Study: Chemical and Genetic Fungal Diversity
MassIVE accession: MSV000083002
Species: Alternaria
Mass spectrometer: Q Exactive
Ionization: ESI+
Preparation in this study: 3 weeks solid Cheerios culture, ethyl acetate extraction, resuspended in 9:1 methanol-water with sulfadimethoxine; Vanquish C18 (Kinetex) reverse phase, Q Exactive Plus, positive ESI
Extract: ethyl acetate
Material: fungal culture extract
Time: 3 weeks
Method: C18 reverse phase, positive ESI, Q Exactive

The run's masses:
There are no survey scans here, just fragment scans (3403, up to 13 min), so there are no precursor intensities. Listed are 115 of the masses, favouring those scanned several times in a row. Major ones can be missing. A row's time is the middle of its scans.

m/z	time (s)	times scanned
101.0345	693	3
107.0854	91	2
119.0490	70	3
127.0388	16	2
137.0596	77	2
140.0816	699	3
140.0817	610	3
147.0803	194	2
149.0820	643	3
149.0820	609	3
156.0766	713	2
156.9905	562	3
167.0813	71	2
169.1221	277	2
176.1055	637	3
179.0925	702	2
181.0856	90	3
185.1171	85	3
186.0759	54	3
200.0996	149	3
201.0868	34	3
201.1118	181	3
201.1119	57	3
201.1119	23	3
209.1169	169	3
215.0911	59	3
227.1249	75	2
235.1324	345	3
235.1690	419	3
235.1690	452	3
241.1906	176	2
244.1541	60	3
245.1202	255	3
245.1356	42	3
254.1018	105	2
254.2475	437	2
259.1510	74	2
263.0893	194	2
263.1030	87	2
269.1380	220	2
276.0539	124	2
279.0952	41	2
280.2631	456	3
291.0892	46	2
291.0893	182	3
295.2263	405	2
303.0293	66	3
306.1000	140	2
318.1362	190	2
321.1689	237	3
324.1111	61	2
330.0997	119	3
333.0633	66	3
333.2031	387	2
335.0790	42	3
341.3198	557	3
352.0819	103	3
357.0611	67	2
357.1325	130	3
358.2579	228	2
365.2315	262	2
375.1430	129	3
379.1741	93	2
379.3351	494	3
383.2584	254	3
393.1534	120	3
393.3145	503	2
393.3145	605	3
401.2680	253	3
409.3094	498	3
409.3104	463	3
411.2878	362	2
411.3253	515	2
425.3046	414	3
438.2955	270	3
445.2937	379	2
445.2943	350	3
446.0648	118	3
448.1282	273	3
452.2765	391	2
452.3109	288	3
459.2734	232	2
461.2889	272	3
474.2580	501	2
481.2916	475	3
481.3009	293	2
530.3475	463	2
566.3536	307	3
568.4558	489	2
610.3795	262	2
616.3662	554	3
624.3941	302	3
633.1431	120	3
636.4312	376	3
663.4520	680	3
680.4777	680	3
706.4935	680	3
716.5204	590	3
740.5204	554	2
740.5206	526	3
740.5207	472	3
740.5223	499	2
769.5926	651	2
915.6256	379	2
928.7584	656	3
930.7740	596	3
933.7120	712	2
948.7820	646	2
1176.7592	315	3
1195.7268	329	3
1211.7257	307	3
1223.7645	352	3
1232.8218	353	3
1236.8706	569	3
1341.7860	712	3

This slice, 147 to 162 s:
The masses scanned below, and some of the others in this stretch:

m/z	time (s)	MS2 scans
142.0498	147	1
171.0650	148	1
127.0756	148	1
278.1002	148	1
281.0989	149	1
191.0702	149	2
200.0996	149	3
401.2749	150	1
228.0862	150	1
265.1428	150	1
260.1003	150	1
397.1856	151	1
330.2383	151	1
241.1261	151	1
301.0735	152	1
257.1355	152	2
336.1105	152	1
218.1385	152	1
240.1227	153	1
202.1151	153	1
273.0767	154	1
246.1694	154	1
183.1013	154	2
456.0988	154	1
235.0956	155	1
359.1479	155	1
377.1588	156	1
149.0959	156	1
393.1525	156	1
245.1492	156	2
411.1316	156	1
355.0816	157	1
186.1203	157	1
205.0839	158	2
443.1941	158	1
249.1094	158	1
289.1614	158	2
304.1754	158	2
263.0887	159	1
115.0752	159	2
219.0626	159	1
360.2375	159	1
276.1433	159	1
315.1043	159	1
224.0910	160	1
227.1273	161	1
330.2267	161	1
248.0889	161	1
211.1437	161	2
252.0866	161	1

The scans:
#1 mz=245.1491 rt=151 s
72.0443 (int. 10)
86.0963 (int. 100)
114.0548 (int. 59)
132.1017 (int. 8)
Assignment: Ion C11H21N2O4+, likely [M+H]+ of C11H20N2O4; structure open. (p = 0.93). Likely class: Carboxylic acids and derivatives.
Assigned peaks:
- 72.0443 = C3H6NO+ (loss of C8H15NO3)
- 86.0963 = C5H12N+ (loss of C6H9NO4)
- 114.0548 = C5H8NO2+ (loss of C6H13NO2)
- 132.1017 = C6H14NO2+ (loss of C5H7NO2)
Candidates for C11H20N2O4 [M+H]+, with the chance of each:
- 0.11 CC(C)CC(NC(=O)CCCC(N)=O)C(=O)O (in silico)
- 0.07 CCC(C)C(NC(=O)CCCC(N)=O)C(=O)O (in silico)
- 0.82 something else

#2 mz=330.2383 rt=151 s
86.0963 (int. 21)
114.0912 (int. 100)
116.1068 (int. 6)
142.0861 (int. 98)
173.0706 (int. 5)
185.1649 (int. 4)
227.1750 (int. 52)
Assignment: Ion C16H32N3O4+, likely [M+H]+ of C16H31N3O4; structure open. (p = 0.86).
Assigned peaks:
- 86.0963 = C5H12N+
- 114.0912 = C6H12NO+
- 116.1068 = C6H14NO+
- 142.0861 = C7H12NO2+ (loss of C9H20N2O2)
- 173.0706 = C10H9N2O+
- 185.1649 = C10H21N2O+ (loss of C6H11NO3)
- 227.1750 = C12H23N2O2+ (loss of C4H9NO2)
Candidates for C16H31N3O4 [M+H]+, with the chance of each:
- 0.06 Leu-Val-Val, CC(C)CC(N)C(=O)NC(C(=O)NC(C(=O)O)C(C)C)C(C)C
- 0.05 Ile-Val-Val, CCC(C)C(N)C(=O)NC(C(=O)NC(C(=O)O)C(C)C)C(C)C
- 0.89 something else

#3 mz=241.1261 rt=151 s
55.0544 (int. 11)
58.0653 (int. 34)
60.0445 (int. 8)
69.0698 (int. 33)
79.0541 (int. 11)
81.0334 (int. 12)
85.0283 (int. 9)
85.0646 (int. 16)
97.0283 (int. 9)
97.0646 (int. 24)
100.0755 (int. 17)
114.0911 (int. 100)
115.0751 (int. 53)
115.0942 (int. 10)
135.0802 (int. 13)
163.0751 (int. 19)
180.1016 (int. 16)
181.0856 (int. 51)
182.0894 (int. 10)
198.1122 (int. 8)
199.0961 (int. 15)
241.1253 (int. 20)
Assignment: Ion C12H18NO4+, likely [M+H]+ of C12H17NO4; structure open. The selected precursor is its M+1 isotope peak. (p = 0.70)

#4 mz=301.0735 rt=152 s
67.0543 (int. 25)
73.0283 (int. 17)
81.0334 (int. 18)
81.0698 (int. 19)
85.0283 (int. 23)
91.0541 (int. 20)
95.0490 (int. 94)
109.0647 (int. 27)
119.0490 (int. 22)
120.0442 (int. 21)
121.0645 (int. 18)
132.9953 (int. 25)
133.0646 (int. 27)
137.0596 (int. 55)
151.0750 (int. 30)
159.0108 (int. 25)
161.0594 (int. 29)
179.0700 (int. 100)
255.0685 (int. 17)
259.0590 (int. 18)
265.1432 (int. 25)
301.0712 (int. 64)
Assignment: Precursor loses CH2O2 to 255.0685. Low-mass fragments fit 137.0596 C8H9O2+, 121.0645 C8H9O+, 109.0647 C7H9O+, 95.0490 C6H7O+, 91.0541 C7H7+, 85.0283 C4H5O2+, 81.0698 C6H9+, 81.0334 C5H5O+, 73.0283 C3H5O2+, 67.0543 C5H7+. Possible markers: 91.0541 (benzyl or tropylium). Formula: undetermined. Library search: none.

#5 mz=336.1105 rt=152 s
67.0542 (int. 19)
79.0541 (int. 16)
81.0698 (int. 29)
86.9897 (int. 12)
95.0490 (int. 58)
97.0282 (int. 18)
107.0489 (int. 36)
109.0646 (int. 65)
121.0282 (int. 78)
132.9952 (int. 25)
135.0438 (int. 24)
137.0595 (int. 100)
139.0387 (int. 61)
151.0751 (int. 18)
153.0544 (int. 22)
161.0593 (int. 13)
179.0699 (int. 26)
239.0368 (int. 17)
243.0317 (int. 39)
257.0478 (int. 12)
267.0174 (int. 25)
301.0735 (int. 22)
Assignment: Probably not a sample metabolite as such: calcium adduct ion, CaC15H22NO5+. (p = 0.53)

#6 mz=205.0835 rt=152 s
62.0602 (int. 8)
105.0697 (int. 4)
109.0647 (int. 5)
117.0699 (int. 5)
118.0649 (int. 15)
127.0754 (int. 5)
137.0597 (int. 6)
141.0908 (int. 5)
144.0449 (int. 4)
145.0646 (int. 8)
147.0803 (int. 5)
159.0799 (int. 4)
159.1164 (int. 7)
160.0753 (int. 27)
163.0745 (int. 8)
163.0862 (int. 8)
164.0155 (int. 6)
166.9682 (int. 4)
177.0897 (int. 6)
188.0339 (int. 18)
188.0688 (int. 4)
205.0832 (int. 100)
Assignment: Ion formula probably C10H14NaO3+. A better scan would help confirm this.

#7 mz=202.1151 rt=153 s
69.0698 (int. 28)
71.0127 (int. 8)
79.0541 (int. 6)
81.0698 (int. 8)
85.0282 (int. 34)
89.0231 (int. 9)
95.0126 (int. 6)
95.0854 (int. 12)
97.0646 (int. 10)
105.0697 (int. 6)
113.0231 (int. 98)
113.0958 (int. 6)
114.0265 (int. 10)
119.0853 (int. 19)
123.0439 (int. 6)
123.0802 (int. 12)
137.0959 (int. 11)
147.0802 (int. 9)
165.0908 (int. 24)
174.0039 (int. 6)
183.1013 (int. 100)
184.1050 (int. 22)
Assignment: Ion C10H17O4+, likely [M+H]+ of C10H16O4; structure open. The selected precursor is its M+1 isotope peak. (p = 0.87)

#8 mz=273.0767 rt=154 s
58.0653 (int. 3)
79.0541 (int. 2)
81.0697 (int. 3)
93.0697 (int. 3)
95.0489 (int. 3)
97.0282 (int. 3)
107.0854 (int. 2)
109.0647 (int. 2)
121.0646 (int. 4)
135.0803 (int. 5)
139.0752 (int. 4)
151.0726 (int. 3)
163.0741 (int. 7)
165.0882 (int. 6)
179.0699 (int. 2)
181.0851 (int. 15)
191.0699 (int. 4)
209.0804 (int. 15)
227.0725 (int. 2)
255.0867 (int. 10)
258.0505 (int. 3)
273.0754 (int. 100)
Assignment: Ion formula probably C15H13O5+.

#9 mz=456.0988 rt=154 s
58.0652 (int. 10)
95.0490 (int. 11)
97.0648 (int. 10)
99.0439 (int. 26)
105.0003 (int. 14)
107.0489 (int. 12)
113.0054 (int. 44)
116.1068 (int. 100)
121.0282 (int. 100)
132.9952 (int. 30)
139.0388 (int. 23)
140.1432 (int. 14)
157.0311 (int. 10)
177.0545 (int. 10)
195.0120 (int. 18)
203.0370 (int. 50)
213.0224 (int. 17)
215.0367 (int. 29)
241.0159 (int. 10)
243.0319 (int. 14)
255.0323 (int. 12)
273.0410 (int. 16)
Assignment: Low-mass fragments fit 140.1432 C9H18N+, 139.0388 C7H7O3+, 116.1068 C6H14NO+, 107.0489 C7H7O+, 99.0439 C5H7O2+, 97.0648 C6H9O+, 95.0490 C6H7O+, 58.0652 C3H8N+. Formula: undetermined. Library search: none.

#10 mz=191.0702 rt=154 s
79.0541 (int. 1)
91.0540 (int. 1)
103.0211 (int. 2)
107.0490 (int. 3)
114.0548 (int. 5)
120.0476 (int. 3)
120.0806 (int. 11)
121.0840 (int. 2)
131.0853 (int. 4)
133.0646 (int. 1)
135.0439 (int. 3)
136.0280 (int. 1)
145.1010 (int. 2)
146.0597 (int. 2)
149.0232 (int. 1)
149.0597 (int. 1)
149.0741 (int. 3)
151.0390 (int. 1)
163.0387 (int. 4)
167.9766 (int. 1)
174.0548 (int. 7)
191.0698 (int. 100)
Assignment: Precursor loses C2H4 to 163.0387, C2H2O to 149.0597, C3H6 to 149.0232. Low-mass fragments fit 131.0853 C10H11+, 114.0548 C5H8NO2+, 107.0490 C7H7O+, 91.0540 C7H7+, 79.0541 C6H7+. Formula: undetermined. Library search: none.

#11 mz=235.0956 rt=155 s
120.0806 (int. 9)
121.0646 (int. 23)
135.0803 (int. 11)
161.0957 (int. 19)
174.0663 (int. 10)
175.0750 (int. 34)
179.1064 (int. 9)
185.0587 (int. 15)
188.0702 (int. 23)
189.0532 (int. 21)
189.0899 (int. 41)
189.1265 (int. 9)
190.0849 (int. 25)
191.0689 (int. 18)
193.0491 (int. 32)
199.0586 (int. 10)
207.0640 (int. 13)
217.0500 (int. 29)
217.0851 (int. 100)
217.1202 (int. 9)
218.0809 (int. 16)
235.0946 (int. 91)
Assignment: Precursor loses H2O to 217.0851, C3H6 to 193.0491, CH2O2 to 189.0899, C2H4O2 to 175.0750. Low-mass fragments fit 135.0803 C9H11O+, 121.0646 C8H9O+. Formula: undetermined. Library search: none.

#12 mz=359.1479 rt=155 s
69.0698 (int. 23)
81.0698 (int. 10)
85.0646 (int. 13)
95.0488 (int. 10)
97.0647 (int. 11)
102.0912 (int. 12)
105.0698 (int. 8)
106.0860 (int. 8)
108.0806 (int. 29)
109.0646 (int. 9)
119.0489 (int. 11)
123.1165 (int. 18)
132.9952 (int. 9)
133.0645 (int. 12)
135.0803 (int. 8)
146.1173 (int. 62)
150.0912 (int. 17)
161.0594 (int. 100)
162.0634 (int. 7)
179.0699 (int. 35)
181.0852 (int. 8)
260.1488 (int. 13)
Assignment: Composition C20H23O6+; not identified further. (p = 0.98).
Assigned peaks:
- 69.0698 = C5H9+
- 81.0698 = C6H9+
- 85.0646 = C5H9O+
- 95.0488 = C6H7O+
- 97.0647 = C6H9O+
- 105.0698 = C8H9+
- 109.0646 = C7H9O+
- 119.0489 = C8H7O+
- 123.1165 = C9H15+
- 133.0645 = C9H9O+
- 135.0803 = C9H11O+
- 161.0594 = C10H9O2+ (loss of C10H14O4)
- 179.0699 = C10H11O3+ (loss of C10H12O3)
- 181.0852 = C10H13O3+ (loss of C10H10O3)

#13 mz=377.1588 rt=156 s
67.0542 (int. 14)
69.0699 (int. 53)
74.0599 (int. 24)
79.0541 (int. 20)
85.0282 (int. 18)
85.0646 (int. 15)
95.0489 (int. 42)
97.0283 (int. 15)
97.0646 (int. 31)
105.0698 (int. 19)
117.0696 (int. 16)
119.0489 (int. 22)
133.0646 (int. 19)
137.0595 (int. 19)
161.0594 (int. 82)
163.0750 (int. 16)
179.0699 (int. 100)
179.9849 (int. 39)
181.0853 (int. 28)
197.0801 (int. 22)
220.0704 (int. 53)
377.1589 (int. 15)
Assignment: Ion formula probably C20H25O7+. (p = 0.61).
Assigned peaks:
- 67.0542 = C5H7+
- 69.0699 = C5H9+
- 79.0541 = C6H7+
- 85.0282 = C4H5O2+
- 85.0646 = C5H9O+
- 95.0489 = C6H7O+
- 97.0283 = C5H5O2+
- 97.0646 = C6H9O+
- 105.0698 = C8H9+
- 117.0696 = C9H9+
- 119.0489 = C8H7O+
- 133.0646 = C9H9O+
- 137.0595 = C8H9O2+
- 161.0594 = C10H9O2+
- 163.0750 = C10H11O2+
- 179.0699 = C10H11O3+ (loss of C10H14O4)
- 181.0853 = C10H13O3+ (loss of C10H12O4)
- 197.0801 = C10H13O4+ (loss of C10H12O3)
- 377.1589 = C20H25O7+ (precursor)

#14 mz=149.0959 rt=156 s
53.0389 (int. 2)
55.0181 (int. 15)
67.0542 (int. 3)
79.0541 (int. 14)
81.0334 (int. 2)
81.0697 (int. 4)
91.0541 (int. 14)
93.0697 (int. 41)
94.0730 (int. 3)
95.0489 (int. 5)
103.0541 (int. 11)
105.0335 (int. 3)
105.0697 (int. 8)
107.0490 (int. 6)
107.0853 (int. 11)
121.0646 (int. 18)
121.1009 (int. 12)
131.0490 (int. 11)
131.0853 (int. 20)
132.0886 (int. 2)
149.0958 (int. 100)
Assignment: Composition C10H13O+; not identified further. May be an in-source fragment. (p = 1.00).
Assigned peaks:
- 53.0389 = C4H5+ (loss of C6H8O)
- 55.0181 = C3H3O+ (loss of C7H10)
- 67.0542 = C5H7+ (loss of C5H6O)
- 79.0541 = C6H7+ (loss of C4H6O)
- 81.0334 = C5H5O+ (loss of C5H8)
- 81.0697 = C6H9+ (loss of C4H4O)
- 91.0541 = C7H7+ (loss of C3H6O)
- 93.0697 = C7H9+ (loss of C3H4O)
- 95.0489 = C6H7O+ (loss of C4H6)
- 103.0541 = C8H7+ (loss of C2H6O)
- 105.0335 = C7H5O+ (loss of C3H8)
- 105.0697 = C8H9+ (loss of C2H4O)
- 107.0490 = C7H7O+ (loss of C3H6)
- 107.0853 = C8H11+ (loss of C2H2O)
- 121.0646 = C8H9O+ (loss of C2H4)
- 121.1009 = C9H13+ (loss of CO)
- 131.0853 = C10H11+ (loss of H2O)
- 149.0958 = C10H13O+ (precursor)

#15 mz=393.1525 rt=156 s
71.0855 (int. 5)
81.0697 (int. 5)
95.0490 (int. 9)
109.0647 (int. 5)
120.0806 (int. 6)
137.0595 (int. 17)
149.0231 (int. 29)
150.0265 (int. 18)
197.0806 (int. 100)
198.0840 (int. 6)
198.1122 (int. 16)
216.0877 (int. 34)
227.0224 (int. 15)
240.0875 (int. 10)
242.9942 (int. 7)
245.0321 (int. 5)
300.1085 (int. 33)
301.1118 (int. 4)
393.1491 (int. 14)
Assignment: Ion formula probably C20H25O8+. A better scan would help confirm this. (p = 0.82).
Assigned peaks:
- 71.0855 = C5H11+
- 81.0697 = C6H9+
- 95.0490 = C6H7O+
- 109.0647 = C7H9O+
- 137.0595 = C8H9O2+
- 149.0231 = C8H5O3+
- 197.0806 = C10H13O4+ (loss of C10H12O4)
- 393.1491 = C20H25O8+ (precursor)

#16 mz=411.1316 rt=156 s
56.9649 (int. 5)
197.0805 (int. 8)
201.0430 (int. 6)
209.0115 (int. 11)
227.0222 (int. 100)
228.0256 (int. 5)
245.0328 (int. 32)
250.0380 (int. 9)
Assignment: Formula: undetermined. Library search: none.

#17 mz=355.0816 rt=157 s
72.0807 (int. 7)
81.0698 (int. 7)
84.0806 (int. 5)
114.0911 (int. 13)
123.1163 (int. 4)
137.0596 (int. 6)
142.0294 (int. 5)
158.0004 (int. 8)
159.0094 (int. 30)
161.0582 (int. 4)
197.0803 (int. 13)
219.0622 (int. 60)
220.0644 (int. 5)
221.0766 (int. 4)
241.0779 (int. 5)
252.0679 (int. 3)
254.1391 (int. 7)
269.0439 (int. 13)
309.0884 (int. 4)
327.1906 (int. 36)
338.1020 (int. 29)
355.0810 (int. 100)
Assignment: Low-mass fragments fit 137.0596 C8H9O2+, 123.1163 C9H15+, 114.0911 C6H12NO+, 84.0806 C5H10N+, 81.0698 C6H9+, 72.0807 C4H10N+. Formula: undetermined. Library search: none.

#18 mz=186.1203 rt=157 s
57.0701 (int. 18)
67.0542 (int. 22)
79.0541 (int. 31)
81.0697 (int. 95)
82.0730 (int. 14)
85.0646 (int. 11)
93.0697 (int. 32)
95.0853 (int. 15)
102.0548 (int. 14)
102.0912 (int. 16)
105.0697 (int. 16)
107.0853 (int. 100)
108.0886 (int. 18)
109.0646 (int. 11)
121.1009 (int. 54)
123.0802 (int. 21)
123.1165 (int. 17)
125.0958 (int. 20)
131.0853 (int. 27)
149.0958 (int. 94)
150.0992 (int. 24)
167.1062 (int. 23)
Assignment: Composition C10H17O3+; not identified further. The selected precursor is its M+1 isotope peak. (p = 0.97)

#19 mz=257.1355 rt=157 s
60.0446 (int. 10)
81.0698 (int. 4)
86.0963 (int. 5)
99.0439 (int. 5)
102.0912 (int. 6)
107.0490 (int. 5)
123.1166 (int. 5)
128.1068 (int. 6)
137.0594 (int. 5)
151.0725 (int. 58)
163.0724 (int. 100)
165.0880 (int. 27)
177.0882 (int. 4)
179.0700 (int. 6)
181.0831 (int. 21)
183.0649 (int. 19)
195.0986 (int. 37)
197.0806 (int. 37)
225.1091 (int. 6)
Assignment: Low-mass fragments fit 128.1068 C7H14NO+, 102.0912 C5H12NO+, 60.0446 C2H6NO+. Formula: undetermined. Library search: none.

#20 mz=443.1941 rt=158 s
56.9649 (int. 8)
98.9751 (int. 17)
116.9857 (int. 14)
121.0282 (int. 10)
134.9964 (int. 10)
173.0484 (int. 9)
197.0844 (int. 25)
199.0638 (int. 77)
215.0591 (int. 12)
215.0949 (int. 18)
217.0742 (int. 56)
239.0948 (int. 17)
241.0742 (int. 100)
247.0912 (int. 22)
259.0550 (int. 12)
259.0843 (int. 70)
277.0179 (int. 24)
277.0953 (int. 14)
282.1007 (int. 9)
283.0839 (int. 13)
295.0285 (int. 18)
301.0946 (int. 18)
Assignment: Likely metal adduct ion. (p = 0.52)

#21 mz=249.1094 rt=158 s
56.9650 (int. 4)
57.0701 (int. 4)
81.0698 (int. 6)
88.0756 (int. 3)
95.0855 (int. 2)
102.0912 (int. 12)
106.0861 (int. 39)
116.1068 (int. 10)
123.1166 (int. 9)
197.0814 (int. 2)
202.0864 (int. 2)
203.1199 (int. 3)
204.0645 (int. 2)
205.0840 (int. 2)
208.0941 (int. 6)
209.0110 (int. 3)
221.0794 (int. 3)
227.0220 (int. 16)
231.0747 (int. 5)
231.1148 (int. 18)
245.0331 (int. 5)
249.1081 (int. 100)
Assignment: Composition C12H18NaO4+; not identified further. This ion alone may not settle the call.

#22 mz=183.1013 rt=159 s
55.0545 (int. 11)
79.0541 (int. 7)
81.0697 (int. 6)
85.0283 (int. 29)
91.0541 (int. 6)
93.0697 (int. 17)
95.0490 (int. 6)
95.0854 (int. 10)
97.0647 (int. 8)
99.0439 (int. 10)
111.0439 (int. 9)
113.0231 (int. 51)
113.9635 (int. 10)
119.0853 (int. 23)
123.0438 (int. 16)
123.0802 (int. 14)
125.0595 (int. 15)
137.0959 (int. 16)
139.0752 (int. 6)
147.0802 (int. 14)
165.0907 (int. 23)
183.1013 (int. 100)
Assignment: Composition C10H15O3+; not identified further. (p = 1.00).
Assigned peaks:
- 55.0545 = C4H7+ (loss of C6H8O3)
- 79.0541 = C6H7+ (loss of C4H8O3)
- 81.0697 = C6H9+ (loss of C4H6O3)
- 85.0283 = C4H5O2+ (loss of C6H10O)
- 91.0541 = C7H7+ (loss of C3H8O3)
- 93.0697 = C7H9+ (loss of C3H6O3)
- 95.0490 = C6H7O+ (loss of C4H8O2)
- 95.0854 = C7H11+ (loss of C3H4O3)
- 97.0647 = C6H9O+ (loss of C4H6O2)
- 99.0439 = C5H7O2+ (loss of C5H8O)
- 111.0439 = C6H7O2+ (loss of C4H8O)
- 113.0231 = C5H5O3+ (loss of C5H10)
- 119.0853 = C9H11+ (loss of CH2O2 + H2O)
- 123.0438 = C7H7O2+ (loss of C3H8O)
- 123.0802 = C8H11O+ (loss of C2H4O2)
- 125.0595 = C7H9O2+ (loss of C3H6O)
- 137.0959 = C9H13O+ (loss of CH2O2)
- 139.0752 = C8H11O2+ (loss of C2H4O)
- 147.0802 = C10H11O+ (loss of 2 H2O)
- 165.0907 = C10H13O2+ (loss of H2O)
- 183.1013 = C10H15O3+ (precursor)

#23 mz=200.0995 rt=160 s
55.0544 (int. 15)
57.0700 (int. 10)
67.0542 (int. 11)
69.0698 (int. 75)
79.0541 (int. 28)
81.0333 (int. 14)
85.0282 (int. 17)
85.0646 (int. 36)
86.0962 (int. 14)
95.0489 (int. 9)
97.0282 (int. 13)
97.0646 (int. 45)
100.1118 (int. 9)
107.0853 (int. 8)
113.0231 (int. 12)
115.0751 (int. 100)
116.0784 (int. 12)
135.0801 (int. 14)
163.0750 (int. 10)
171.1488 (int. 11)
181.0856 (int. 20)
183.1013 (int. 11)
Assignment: Formula: undetermined. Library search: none.

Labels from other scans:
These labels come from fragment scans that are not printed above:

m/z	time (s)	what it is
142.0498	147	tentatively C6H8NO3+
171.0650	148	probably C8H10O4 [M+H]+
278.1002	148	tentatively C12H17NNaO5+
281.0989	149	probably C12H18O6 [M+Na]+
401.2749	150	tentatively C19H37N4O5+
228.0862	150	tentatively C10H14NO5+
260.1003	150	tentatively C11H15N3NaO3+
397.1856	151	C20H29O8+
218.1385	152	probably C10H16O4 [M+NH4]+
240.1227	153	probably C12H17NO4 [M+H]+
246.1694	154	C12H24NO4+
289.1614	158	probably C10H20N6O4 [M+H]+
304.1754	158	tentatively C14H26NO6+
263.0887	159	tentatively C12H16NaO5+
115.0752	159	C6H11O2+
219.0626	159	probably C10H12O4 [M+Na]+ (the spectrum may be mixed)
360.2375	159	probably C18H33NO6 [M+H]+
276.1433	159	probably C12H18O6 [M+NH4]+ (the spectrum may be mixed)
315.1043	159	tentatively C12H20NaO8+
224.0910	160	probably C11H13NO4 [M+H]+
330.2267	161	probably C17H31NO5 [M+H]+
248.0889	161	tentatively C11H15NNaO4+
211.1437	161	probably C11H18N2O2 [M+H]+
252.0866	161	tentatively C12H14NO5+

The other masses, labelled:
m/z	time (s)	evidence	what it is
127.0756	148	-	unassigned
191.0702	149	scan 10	unassigned
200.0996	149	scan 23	unassigned
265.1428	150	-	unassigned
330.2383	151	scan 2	probably C16H31N3O4 [M+H]+
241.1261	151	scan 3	perhaps an isotope peak of C12H18NO4+
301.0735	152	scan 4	unassigned
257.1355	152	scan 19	unassigned
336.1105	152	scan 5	probably a calcium adduct ion
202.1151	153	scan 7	perhaps an isotope peak of C10H17O4+
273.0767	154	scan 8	tentatively C15H13O5+
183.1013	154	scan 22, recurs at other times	C10H15O3+ (perhaps background, or a peak's tail)
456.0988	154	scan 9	unassigned
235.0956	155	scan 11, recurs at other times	unassigned (perhaps background, or a peak's tail)
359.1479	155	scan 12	C20H23O6+
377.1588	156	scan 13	tentatively C20H25O7+
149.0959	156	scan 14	C10H13O+
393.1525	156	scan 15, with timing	probably [2M+H]+ of the molecule that gives 219.0626 (C10H12O4)
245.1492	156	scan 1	probably C11H20N2O4 [M+H]+
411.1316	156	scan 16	unassigned
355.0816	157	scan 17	unassigned
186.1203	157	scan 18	perhaps an isotope peak of C10H17O3+
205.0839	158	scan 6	tentatively C10H14NaO3+
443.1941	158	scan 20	probably a metal adduct ion
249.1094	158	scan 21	probably C12H18NaO4+
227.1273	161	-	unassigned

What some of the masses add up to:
- At 159 s, 2 masses probably come from one molecule, C10H12O4: 219.0626 [M+Na]+ and 393.1525 [2M+H]+.